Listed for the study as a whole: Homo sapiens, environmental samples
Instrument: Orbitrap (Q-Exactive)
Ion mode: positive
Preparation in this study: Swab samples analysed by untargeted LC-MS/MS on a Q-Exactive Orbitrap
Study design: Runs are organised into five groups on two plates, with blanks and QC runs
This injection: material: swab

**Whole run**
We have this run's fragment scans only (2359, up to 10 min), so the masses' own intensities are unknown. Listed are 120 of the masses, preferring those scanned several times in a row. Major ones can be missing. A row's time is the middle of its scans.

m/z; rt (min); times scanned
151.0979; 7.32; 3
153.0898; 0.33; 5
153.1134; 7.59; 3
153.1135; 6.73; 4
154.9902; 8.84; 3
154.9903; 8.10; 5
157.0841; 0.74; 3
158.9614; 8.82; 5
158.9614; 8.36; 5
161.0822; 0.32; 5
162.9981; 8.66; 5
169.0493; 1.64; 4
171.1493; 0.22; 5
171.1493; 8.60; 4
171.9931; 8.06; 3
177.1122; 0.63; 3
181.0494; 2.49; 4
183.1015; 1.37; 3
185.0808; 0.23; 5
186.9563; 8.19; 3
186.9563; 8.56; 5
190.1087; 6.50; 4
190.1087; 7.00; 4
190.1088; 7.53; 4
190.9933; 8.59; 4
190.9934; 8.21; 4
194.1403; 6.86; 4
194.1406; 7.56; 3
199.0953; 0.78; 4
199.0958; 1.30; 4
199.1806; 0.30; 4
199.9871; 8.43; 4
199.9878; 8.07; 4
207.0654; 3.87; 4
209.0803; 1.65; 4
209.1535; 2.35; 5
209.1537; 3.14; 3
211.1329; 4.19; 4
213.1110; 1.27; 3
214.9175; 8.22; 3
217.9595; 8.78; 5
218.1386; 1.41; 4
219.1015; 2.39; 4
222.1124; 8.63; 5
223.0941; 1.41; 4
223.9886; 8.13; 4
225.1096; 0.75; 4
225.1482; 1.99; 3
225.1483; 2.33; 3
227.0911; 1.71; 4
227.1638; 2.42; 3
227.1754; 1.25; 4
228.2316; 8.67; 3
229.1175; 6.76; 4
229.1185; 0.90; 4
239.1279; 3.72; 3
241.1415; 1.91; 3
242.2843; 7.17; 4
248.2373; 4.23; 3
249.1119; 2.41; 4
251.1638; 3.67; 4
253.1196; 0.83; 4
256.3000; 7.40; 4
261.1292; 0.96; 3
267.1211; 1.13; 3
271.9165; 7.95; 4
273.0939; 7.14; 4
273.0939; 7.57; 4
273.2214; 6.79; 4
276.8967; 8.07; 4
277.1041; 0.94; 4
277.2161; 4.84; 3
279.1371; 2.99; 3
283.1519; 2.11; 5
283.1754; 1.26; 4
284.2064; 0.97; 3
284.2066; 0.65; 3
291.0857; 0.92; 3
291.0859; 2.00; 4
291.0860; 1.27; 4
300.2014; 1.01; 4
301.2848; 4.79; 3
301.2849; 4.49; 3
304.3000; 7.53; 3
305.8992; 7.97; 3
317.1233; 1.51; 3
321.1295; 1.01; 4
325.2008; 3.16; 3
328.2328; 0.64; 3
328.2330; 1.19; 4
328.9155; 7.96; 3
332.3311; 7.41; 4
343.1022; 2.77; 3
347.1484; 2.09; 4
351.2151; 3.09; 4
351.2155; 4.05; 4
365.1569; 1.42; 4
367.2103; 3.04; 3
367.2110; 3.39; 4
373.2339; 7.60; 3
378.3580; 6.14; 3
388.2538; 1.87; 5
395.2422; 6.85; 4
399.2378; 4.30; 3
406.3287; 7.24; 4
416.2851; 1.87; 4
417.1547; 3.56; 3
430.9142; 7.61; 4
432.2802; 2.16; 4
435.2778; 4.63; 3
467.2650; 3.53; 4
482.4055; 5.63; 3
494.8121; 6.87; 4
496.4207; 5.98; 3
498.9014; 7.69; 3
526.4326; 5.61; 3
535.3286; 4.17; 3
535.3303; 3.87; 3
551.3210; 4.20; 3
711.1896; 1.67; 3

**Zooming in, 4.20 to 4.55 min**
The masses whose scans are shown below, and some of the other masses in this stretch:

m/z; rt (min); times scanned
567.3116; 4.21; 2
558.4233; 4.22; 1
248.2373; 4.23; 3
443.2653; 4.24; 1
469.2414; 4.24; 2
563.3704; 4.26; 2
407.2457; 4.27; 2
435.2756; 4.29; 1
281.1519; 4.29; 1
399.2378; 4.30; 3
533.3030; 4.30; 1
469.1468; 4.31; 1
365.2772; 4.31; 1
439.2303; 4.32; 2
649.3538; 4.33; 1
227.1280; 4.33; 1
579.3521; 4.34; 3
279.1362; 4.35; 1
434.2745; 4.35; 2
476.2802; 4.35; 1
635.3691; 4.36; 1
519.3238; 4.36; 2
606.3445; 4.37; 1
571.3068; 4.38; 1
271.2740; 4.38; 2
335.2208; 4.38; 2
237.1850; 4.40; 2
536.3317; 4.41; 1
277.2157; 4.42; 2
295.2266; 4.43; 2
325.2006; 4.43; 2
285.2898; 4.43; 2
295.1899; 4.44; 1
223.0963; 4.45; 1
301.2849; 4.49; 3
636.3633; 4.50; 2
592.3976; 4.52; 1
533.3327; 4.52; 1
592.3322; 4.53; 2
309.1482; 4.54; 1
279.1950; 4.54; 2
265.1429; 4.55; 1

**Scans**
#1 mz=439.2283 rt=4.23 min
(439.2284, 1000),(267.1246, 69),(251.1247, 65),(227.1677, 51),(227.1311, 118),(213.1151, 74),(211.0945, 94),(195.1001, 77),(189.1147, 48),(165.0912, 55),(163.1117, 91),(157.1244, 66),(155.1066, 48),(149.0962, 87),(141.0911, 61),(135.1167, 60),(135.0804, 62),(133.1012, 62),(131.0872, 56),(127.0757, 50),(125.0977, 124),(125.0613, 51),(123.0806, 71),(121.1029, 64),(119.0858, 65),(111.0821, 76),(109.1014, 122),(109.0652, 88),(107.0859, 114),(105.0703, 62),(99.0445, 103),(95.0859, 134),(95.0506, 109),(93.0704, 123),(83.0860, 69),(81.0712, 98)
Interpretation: Tentative composition C21H36NaO8+. This scan alone may not settle the call. Estimated probability 0.69.
Peaks: 83.0860 C6H11+; 93.0704 C7H9+; 95.0859 C7H11+; 99.0445 C5H7O2+; 105.0703 C8H9+; 107.0859 C8H11+; 109.0652 C7H9O+; 109.1014 C8H13+; 119.0858 C9H11+; 127.0757 C7H11O2+; 133.1012 C10H13+; 135.0804 C9H11O+; 135.1167 C10H15+; 141.0911 C8H13O2+; 149.0962 C10H13O+; 155.1066 C9H15O2+; 163.1117 C11H15O+; 165.0912 C10H13O2+; 195.1001 C9H16NaO3+; 211.0945 C9H16NaO4+; 251.1247 C12H20NaO4+ (C9H16O4 lost); 439.2284 precursor

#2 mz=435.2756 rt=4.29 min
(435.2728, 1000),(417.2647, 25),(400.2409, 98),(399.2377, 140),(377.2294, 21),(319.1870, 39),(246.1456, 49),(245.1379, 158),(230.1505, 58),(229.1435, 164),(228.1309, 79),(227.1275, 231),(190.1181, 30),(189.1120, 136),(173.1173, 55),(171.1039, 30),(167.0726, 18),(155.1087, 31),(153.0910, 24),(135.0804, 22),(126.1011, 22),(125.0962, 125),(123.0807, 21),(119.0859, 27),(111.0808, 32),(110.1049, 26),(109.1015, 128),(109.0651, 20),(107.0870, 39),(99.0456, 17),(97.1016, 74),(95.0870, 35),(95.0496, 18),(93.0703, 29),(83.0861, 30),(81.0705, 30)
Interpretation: Losses from the precursor: H2O to 417.2647. Tentative formulas, best first: C25H39O6+, score 0.53. Under C25H39O6+: peaks explained: 417.2647 C25H37O5+, 245.1379 C12H21O5+, 229.1435 C12H21O4+, 227.1275 C12H19O4+, 189.1120 C9H17O4+, 173.1173 C9H17O3+, 153.0910 C9H13O2+, 135.0804 C9H11O+, 119.0859 C9H11+, 111.0808 C7H11O+, 109.1015 C8H13+, 109.0651 C7H9O+, 97.1016 C7H13+, 95.0496 C6H7O+, 93.0703 C7H9+, 83.0861 C6H11+, 81.0705 C6H9+.

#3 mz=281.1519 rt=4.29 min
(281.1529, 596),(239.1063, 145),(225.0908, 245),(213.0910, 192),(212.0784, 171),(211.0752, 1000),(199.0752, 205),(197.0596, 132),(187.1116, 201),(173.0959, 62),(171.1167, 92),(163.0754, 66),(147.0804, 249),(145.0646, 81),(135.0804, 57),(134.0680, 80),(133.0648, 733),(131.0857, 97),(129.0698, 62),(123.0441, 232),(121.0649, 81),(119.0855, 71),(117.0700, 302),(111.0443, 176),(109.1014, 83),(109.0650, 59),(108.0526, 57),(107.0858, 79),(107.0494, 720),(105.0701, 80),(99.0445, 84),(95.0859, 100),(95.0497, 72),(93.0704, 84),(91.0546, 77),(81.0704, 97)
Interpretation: Ion C19H21O2+, likely [M+H]+ of C19H20O2; structure open. Estimated probability 0.85.
Structure candidates for C19H20O2 [M+H]+, most likely first: Oc1ccc2cc1Oc1ccc(cc1)CCCC=CCC2 (46%); none of these (54%)
Peaks: 81.0704 C6H9+; 91.0546 C7H7+ (C12H14O2 lost); 93.0704 C7H9+ (C12H12O2 lost); 95.0497 C6H7O+ (C13H14O lost); 95.0859 C7H11+ (C12H10O2 lost); 99.0445 C5H7O2+ (C14H14 lost); 105.0701 C8H9+ (C11H12O2 lost); 107.0494 C7H7O+ (C12H14O lost); 107.0858 C8H11+ (C11H10O2 lost); 109.0650 C7H9O+ (C12H12O lost); 109.1014 C8H13+ (C11H8O2 lost); 111.0443 C6H7O2+ (C13H14 lost); 117.0700 C9H9+ (C10H12O2 lost); 119.0855 C9H11+ (C10H10O2 lost); 121.0649 C8H9O+ (C11H12O lost); 123.0441 C7H7O2+ (C12H14 lost); 129.0698 C10H9+ (C9H12O2 lost); 131.0857 C10H11+ (C9H10O2 lost); 133.0648 C9H9O+ (C10H12O lost); 135.0804 C9H11O+ (C10H10O lost); 145.0646 C10H9O+ (C9H12O lost); 147.0804 C10H11O+ (C9H10O lost); 163.0754 C10H11O2+ (C9H10 lost); 171.1167 C13H15+ (C6H6O2 lost); 173.0959 C12H13O+ (C7H8O lost); 187.1116 C13H15O+ (C6H6O lost); 197.0596 C13H9O2+ (C6H12 lost); 199.0752 C13H11O2+ (C6H10 lost); 211.0752 C14H11O2+ (C5H10 lost); 213.0910 C14H13O2+ (C5H8 lost); 225.0908 C15H13O2+ (C4H8 lost); 239.1063 C16H15O2+ (C3H6 lost); 281.1529 precursor

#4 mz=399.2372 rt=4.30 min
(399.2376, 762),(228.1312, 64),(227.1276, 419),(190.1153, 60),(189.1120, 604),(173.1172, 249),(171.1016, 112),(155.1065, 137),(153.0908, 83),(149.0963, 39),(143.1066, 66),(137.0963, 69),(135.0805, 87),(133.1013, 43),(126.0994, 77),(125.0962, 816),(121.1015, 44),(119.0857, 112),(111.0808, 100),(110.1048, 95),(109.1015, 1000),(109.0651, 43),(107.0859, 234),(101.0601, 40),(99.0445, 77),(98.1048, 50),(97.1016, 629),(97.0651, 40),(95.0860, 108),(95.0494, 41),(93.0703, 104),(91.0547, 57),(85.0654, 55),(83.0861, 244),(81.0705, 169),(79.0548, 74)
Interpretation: Ion C21H35O7+, likely [M+H]+ of C21H34O7; structure open. Estimated probability 0.73.
Peaks: 79.0548 C6H7+; 81.0705 C6H9+; 83.0861 C6H11+; 85.0654 C5H9O+; 91.0547 C7H7+; 93.0703 C7H9+; 95.0494 C6H7O+; 95.0860 C7H11+; 97.1016 C7H13+; 99.0445 C5H7O2+; 101.0601 C5H9O2+; 107.0859 C8H11+; 109.0651 C7H9O+; 109.1015 C8H13+; 111.0808 C7H11O+; 119.0857 C9H11+; 121.1015 C9H13+; 133.1013 C10H13+; 135.0805 C9H11O+; 137.0963 C9H13O+; 143.1066 C8H15O2+; 153.0908 C9H13O2+; 155.1065 C9H15O2+; 171.1016 C9H15O3+; 173.1172 C9H17O3+; 189.1120 C9H17O4+; 227.1276 C12H19O4+ (C9H16O3 lost); 399.2376 precursor

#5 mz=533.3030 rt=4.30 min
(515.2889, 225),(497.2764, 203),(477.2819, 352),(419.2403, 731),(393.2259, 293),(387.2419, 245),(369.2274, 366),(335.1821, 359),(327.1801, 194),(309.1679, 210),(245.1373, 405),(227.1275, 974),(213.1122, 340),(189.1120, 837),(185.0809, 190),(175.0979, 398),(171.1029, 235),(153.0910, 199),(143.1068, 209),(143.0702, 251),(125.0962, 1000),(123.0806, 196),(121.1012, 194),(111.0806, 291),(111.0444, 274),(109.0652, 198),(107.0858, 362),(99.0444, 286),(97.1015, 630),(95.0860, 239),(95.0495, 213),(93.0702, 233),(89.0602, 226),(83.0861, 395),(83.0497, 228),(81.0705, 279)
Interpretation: Fragments with one fitting formula: 143.1068 C8H15O2+, 143.0702 C7H11O3+, 121.1012 C9H13+, 111.0806 C7H11O+, 111.0444 C6H7O2+, 109.0652 C7H9O+, 107.0858 C8H11+, 99.0444 C5H7O2+, 97.1015 C7H13+, 95.0860 C7H11+, 95.0495 C6H7O+, 93.0702 C7H9+, 89.0602 C4H9O2+, 83.0861 C6H11+, 83.0497 C5H7O+, 81.0705 C6H9+. Possible markers: 89.0602 (polyethylene glycol unit).

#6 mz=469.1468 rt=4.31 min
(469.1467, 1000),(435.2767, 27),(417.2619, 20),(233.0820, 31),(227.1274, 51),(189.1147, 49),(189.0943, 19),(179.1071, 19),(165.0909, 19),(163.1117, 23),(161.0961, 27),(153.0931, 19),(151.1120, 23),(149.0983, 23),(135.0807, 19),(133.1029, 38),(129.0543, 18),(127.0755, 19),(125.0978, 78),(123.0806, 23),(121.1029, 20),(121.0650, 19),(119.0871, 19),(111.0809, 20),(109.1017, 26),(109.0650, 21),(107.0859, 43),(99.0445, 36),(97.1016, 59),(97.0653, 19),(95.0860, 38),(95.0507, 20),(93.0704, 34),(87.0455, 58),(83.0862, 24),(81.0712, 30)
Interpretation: Tentative composition C23H26NaO9+. Estimated probability 0.67.
Peaks: 83.0862 C6H11+; 93.0704 C7H9+; 95.0860 C7H11+; 97.0653 C6H9O+; 97.1016 C7H13+; 99.0445 C5H7O2+; 107.0859 C8H11+; 109.0650 C7H9O+; 109.1017 C8H13+; 111.0809 C7H11O+; 121.0650 C8H9O+; 127.0755 C7H11O2+; 129.0543 C6H9O3+; 135.0807 C9H11O+; 151.1120 C10H15O+; 161.0961 C11H13O+; 163.1117 C11H15O+; 165.0909 C10H13O2+; 179.1071 C11H15O2+; 227.1274 C12H19O4+; 469.1467 precursor

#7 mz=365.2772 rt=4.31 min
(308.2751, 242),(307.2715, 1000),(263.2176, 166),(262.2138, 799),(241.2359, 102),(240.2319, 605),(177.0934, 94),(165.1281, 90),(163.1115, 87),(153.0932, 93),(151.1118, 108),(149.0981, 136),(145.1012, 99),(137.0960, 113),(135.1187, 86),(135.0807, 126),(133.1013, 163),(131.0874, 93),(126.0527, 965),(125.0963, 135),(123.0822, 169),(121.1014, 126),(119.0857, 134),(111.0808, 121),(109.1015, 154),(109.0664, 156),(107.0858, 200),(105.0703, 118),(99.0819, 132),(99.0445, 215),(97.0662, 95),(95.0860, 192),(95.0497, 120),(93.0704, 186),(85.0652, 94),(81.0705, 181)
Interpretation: Fragments with one fitting formula: 163.1115 C11H15O+, 151.1118 C10H15O+, 145.1012 C11H13+, 137.0960 C9H13O+, 135.0807 C9H11O+, 133.1013 C10H13+, 121.1014 C9H13+, 119.0857 C9H11+, 111.0808 C7H11O+, 109.1015 C8H13+, 107.0858 C8H11+, 105.0703 C8H9+, 99.0445 C5H7O2+, 95.0860 C7H11+, 95.0497 C6H7O+, 93.0704 C7H9+, 85.0652 C5H9O+, 81.0705 C6H9+.

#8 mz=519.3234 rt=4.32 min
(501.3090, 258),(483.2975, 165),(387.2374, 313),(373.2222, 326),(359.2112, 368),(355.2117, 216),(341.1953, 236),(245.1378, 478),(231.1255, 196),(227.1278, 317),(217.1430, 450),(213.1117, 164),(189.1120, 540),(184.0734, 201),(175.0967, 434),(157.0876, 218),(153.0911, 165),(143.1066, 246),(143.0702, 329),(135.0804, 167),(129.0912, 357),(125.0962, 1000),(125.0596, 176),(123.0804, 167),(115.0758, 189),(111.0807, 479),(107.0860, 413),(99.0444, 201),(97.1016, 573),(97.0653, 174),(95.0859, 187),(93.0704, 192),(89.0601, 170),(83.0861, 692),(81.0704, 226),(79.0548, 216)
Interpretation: Fragments with one fitting formula: 153.0911 C9H13O2+, 143.1066 C8H15O2+, 143.0702 C7H11O3+, 135.0804 C9H11O+, 129.0912 C7H13O2+, 125.0596 C7H9O2+, 115.0758 C6H11O2+, 111.0807 C7H11O+, 107.0860 C8H11+, 99.0444 C5H7O2+, 97.1016 C7H13+, 97.0653 C6H9O+, 95.0859 C7H11+, 93.0704 C7H9+, 89.0601 C4H9O2+, 83.0861 C6H11+, 81.0704 C6H9+, 79.0548 C6H7+. Possible markers: 89.0601 (polyethylene glycol unit).

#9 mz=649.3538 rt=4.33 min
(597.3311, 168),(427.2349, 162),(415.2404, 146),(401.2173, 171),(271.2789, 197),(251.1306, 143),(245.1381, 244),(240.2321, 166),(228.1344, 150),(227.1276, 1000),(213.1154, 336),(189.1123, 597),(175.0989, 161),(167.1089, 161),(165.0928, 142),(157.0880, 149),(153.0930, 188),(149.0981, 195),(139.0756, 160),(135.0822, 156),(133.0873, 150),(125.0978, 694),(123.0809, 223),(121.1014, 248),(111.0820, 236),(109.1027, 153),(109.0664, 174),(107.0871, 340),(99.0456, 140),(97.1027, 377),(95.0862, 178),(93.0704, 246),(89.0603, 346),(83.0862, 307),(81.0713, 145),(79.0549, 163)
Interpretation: Tentative composition C30H53N2O13+. Another ion of the same compound would help confirm this. Estimated probability 0.64.
Peaks: 79.0549 C6H7+; 83.0862 C6H11+; 89.0603 C4H9O2+; 93.0704 C7H9+; 95.0862 C7H11+; 121.1014 C9H13+; 139.0756 C8H11O2+; 157.0880 C11H11N+•; 175.0989 C11H13NO+•; 189.1123 C9H17O4+; 213.1154 C14H15NO+•; 227.1276 C12H19O4+; 240.2321 C15H30NO+; 245.1381 C12H21O5+; 251.1306 C17H17NO+•; 401.2173 C20H33O8+

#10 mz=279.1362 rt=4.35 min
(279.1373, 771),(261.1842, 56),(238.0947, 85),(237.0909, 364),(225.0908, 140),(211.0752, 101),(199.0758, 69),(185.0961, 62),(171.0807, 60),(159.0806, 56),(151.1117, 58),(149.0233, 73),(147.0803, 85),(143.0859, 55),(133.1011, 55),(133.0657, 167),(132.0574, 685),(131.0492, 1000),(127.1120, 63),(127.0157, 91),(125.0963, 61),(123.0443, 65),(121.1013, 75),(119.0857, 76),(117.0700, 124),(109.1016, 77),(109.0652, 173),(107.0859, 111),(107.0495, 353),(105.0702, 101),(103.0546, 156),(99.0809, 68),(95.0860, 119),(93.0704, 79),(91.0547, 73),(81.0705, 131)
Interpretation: Tentative composition C19H19O2+. Estimated probability 0.68.
Peaks: 81.0705 C6H9+ (C13H10O2 lost); 91.0547 C7H7+ (C12H12O2 lost); 93.0704 C7H9+ (C12H10O2 lost); 95.0860 C7H11+ (C12H8O2 lost); 99.0809 C6H11O+ (C13H8O lost); 103.0546 C8H7+ (C11H12O2 lost); 105.0702 C8H9+ (C11H10O2 lost); 107.0495 C7H7O+ (C12H12O lost); 107.0859 C8H11+ (C11H8O2 lost); 109.0652 C7H9O+ (C12H10O lost); 109.1016 C8H13+ (C11H6O2 lost); 117.0700 C9H9+ (C10H10O2 lost); 119.0857 C9H11+ (C10H8O2 lost); 121.1013 C9H13+ (C10H6O2 lost); 123.0443 C7H7O2+ (C12H12 lost); 131.0492 C9H7O+ (C10H12O lost); 132.0574 C9H8O+•; 133.0657 C9H9O+ (C10H10O lost); 133.1011 C10H13+ (C9H6O2 lost); 143.0859 C11H11+ (C8H8O2 lost); 147.0803 C10H11O+ (C9H8O lost); 159.0806 C11H11O+ (C8H8O lost); 171.0807 C12H11O+ (C7H8O lost); 185.0961 C13H13O+ (C6H6O lost); 199.0758 C13H11O2+ (C6H8 lost); 211.0752 C14H11O2+ (C5H8 lost); 225.0908 C15H13O2+ (C4H6 lost); 237.0909 C16H13O2+ (C3H6 lost); 279.1373 precursor

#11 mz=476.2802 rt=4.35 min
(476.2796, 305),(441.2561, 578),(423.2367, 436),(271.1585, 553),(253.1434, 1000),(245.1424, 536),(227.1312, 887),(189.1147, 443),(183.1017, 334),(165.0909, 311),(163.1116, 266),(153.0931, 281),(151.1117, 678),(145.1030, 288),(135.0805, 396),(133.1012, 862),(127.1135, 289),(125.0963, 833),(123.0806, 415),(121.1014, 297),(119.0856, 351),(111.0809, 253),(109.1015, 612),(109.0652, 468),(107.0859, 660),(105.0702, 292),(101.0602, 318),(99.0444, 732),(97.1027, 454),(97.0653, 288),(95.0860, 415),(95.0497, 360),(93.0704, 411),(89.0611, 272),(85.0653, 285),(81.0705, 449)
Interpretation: Fragments with one fitting formula: 163.1116 C11H15O+, 151.1117 C10H15O+, 135.0805 C9H11O+, 133.1012 C10H13+, 121.1014 C9H13+, 119.0856 C9H11+, 111.0809 C7H11O+, 109.1015 C8H13+, 109.0652 C7H9O+, 107.0859 C8H11+, 105.0702 C8H9+, 101.0602 C5H9O2+, 99.0444 C5H7O2+, 97.0653 C6H9O+, 95.0860 C7H11+, 95.0497 C6H7O+, 93.0704 C7H9+, 85.0653 C5H9O+. Tentative formulas, best first: C30H38NO4+, score 0.31.

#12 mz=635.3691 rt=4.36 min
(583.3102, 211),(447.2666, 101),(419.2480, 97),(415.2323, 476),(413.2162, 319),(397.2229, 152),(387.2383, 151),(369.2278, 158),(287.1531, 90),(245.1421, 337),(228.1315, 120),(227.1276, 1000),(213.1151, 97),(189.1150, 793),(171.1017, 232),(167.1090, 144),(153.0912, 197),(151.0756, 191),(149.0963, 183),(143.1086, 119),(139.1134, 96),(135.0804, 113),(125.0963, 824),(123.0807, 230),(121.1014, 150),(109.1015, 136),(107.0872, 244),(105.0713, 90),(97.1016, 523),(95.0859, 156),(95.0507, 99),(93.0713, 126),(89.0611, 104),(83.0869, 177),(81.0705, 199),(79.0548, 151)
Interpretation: Fragments with one fitting formula: 171.1017 C9H15O3+, 153.0912 C9H13O2+, 151.0756 C9H11O2+, 149.0963 C10H13O+, 135.0804 C9H11O+, 121.1014 C9H13+, 109.1015 C8H13+, 97.1016 C7H13+, 95.0859 C7H11+, 81.0705 C6H9+, 79.0548 C6H7+.

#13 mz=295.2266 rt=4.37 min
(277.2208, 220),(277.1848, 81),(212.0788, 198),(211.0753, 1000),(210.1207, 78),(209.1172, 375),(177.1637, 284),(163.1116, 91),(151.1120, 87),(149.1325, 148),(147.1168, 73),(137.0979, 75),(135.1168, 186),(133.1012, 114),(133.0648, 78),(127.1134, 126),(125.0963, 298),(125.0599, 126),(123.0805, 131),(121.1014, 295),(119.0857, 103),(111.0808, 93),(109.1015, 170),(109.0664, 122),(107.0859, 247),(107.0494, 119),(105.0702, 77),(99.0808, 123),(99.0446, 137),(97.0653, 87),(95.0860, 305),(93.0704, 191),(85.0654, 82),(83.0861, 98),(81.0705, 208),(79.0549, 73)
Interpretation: Ion C18H31O3+, likely [M+H]+ of C18H30O3; structure open. Estimated probability 0.97.
Peaks: 79.0549 C6H7+; 81.0705 C6H9+; 83.0861 C6H11+; 85.0654 C5H9O+; 93.0704 C7H9+; 95.0860 C7H11+; 97.0653 C6H9O+ (C12H22O2 lost); 99.0446 C5H7O2+ (C13H24O lost); 99.0808 C6H11O+ (C12H20O2 lost); 105.0702 C8H9+ (C10H22O3 lost); 107.0494 C7H7O+ (C11H24O2 lost); 107.0859 C8H11+ (C10H20O3 lost); 109.1015 C8H13+ (C10H18O3 lost); 111.0808 C7H11O+ (C11H20O2 lost); 119.0857 C9H11+ (C9H20O3 lost); 121.1014 C9H13+ (C9H18O3 lost); 125.0599 C7H9O2+ (C11H22O lost); 133.0648 C9H9O+; 133.1012 C10H13+ (C8H18O3 lost); 135.1168 C10H15+ (C8H16O3 lost); 147.1168 C11H15+ (C7H16O3 lost); 149.1325 C11H17+ (C7H14O3 lost); 151.1120 C10H15O+ (C8H16O2 lost); 163.1116 C11H15O+ (C7H16O2 lost); 177.1637 C13H21+ (C5H10O3 lost); 209.1172 C12H17O3+ (C6H14 lost)

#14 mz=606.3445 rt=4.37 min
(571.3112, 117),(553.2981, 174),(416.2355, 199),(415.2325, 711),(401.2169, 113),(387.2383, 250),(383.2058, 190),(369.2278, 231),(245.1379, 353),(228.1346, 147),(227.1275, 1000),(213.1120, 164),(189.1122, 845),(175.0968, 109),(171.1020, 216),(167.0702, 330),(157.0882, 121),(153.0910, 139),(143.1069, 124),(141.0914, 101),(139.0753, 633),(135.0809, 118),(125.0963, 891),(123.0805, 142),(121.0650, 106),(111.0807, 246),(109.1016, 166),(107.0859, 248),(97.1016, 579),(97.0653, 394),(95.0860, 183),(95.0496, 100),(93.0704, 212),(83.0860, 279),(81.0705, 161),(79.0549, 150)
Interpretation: Fragments with one fitting formula: 171.1020 C9H15O3+, 143.1069 C8H15O2+, 141.0914 C8H13O2+, 135.0809 C9H11O+, 121.0650 C8H9O+, 111.0807 C7H11O+, 109.1016 C8H13+, 107.0859 C8H11+, 97.1016 C7H13+, 97.0653 C6H9O+, 95.0860 C7H11+, 95.0496 C6H7O+, 93.0704 C7H9+, 83.0860 C6H11+, 81.0705 C6H9+.

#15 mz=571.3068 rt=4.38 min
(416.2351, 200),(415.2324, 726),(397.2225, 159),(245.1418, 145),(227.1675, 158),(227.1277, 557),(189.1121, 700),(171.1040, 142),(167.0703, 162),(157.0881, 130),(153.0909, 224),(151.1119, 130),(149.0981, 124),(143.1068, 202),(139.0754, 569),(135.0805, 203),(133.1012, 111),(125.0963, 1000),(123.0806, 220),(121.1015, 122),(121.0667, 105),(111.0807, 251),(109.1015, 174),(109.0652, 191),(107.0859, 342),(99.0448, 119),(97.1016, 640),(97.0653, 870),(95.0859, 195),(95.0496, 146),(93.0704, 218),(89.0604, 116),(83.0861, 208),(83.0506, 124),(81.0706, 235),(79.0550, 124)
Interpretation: Fragments with one fitting formula: 151.1119 C10H15O+, 143.1068 C8H15O2+, 135.0805 C9H11O+, 133.1012 C10H13+, 121.1015 C9H13+, 111.0807 C7H11O+, 109.1015 C8H13+, 109.0652 C7H9O+, 107.0859 C8H11+, 97.1016 C7H13+, 97.0653 C6H9O+, 95.0859 C7H11+, 95.0496 C6H7O+, 93.0704 C7H9+, 83.0861 C6H11+. Tentative formulas, best first: C24H47N2O13+, score 0.25.

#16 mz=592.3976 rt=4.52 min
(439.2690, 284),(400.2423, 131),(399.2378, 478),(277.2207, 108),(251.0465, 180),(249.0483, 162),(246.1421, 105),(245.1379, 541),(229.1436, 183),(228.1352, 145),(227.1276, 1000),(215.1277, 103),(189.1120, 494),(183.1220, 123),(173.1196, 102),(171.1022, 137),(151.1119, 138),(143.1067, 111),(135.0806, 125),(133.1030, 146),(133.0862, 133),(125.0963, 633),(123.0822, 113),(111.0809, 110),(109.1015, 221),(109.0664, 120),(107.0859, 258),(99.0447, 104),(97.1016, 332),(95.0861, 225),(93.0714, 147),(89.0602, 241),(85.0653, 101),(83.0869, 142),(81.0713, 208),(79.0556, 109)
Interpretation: Fragments with one fitting formula: 171.1022 C9H15O3+, 151.1119 C10H15O+, 143.1067 C8H15O2+, 135.0806 C9H11O+, 133.0862 C6H13O3+, 111.0809 C7H11O+, 109.1015 C8H13+, 107.0859 C8H11+, 97.1016 C7H13+, 95.0861 C7H11+, 89.0602 C4H9O2+, 85.0653 C5H9O+. Possible markers: 89.0602 (polyethylene glycol unit). Tentative formulas, best first: C30H59NO8P+, score 0.38.

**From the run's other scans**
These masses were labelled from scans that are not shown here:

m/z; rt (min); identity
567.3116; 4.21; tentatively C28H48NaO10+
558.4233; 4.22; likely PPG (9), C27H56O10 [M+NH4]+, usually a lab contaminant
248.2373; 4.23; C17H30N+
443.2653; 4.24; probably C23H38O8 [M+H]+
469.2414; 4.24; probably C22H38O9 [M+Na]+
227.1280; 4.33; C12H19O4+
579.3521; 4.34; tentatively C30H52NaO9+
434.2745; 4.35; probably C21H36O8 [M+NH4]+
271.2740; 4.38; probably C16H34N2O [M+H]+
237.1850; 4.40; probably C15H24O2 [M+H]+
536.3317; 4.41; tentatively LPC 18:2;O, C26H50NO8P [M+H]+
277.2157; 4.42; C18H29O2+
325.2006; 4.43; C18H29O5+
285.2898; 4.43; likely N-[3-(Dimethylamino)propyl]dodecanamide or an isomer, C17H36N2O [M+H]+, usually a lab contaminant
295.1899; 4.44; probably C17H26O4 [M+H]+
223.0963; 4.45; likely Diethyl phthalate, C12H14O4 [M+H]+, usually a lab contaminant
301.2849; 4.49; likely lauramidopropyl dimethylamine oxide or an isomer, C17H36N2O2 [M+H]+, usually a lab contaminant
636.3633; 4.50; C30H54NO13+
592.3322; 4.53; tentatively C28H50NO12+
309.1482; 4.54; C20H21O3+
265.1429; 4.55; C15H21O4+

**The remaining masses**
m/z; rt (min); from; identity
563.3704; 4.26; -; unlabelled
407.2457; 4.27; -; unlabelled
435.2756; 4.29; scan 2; unlabelled
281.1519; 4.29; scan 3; probably C19H20O2 [M+H]+
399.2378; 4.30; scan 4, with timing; probably [M+H-H2O]+ of the molecule that gives 434.2745 (C21H36O8)
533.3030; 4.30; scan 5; unlabelled
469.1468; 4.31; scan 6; tentatively C23H26NaO9+
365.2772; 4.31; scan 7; unlabelled
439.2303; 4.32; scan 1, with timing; probably [M+Na]+ of the molecule that gives 434.2745 (C21H36O8)
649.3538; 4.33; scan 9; tentatively C30H53N2O13+
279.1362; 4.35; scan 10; tentatively C19H19O2+
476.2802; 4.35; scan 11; unlabelled
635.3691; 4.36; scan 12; unlabelled
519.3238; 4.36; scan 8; unlabelled
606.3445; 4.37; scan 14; unlabelled
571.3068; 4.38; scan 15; unlabelled
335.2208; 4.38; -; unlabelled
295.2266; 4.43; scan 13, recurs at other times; probably C18H30O3 [M+H]+ (perhaps background, or a peak's tail)
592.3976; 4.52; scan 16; unlabelled
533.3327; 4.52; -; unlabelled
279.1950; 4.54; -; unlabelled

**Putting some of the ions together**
- At 4.35 min, 3 masses probably come from one molecule, C21H36O8: 434.2745 [M+NH4]+, 439.2303 [M+Na]+ and 399.2378 [M+H-H2O]+.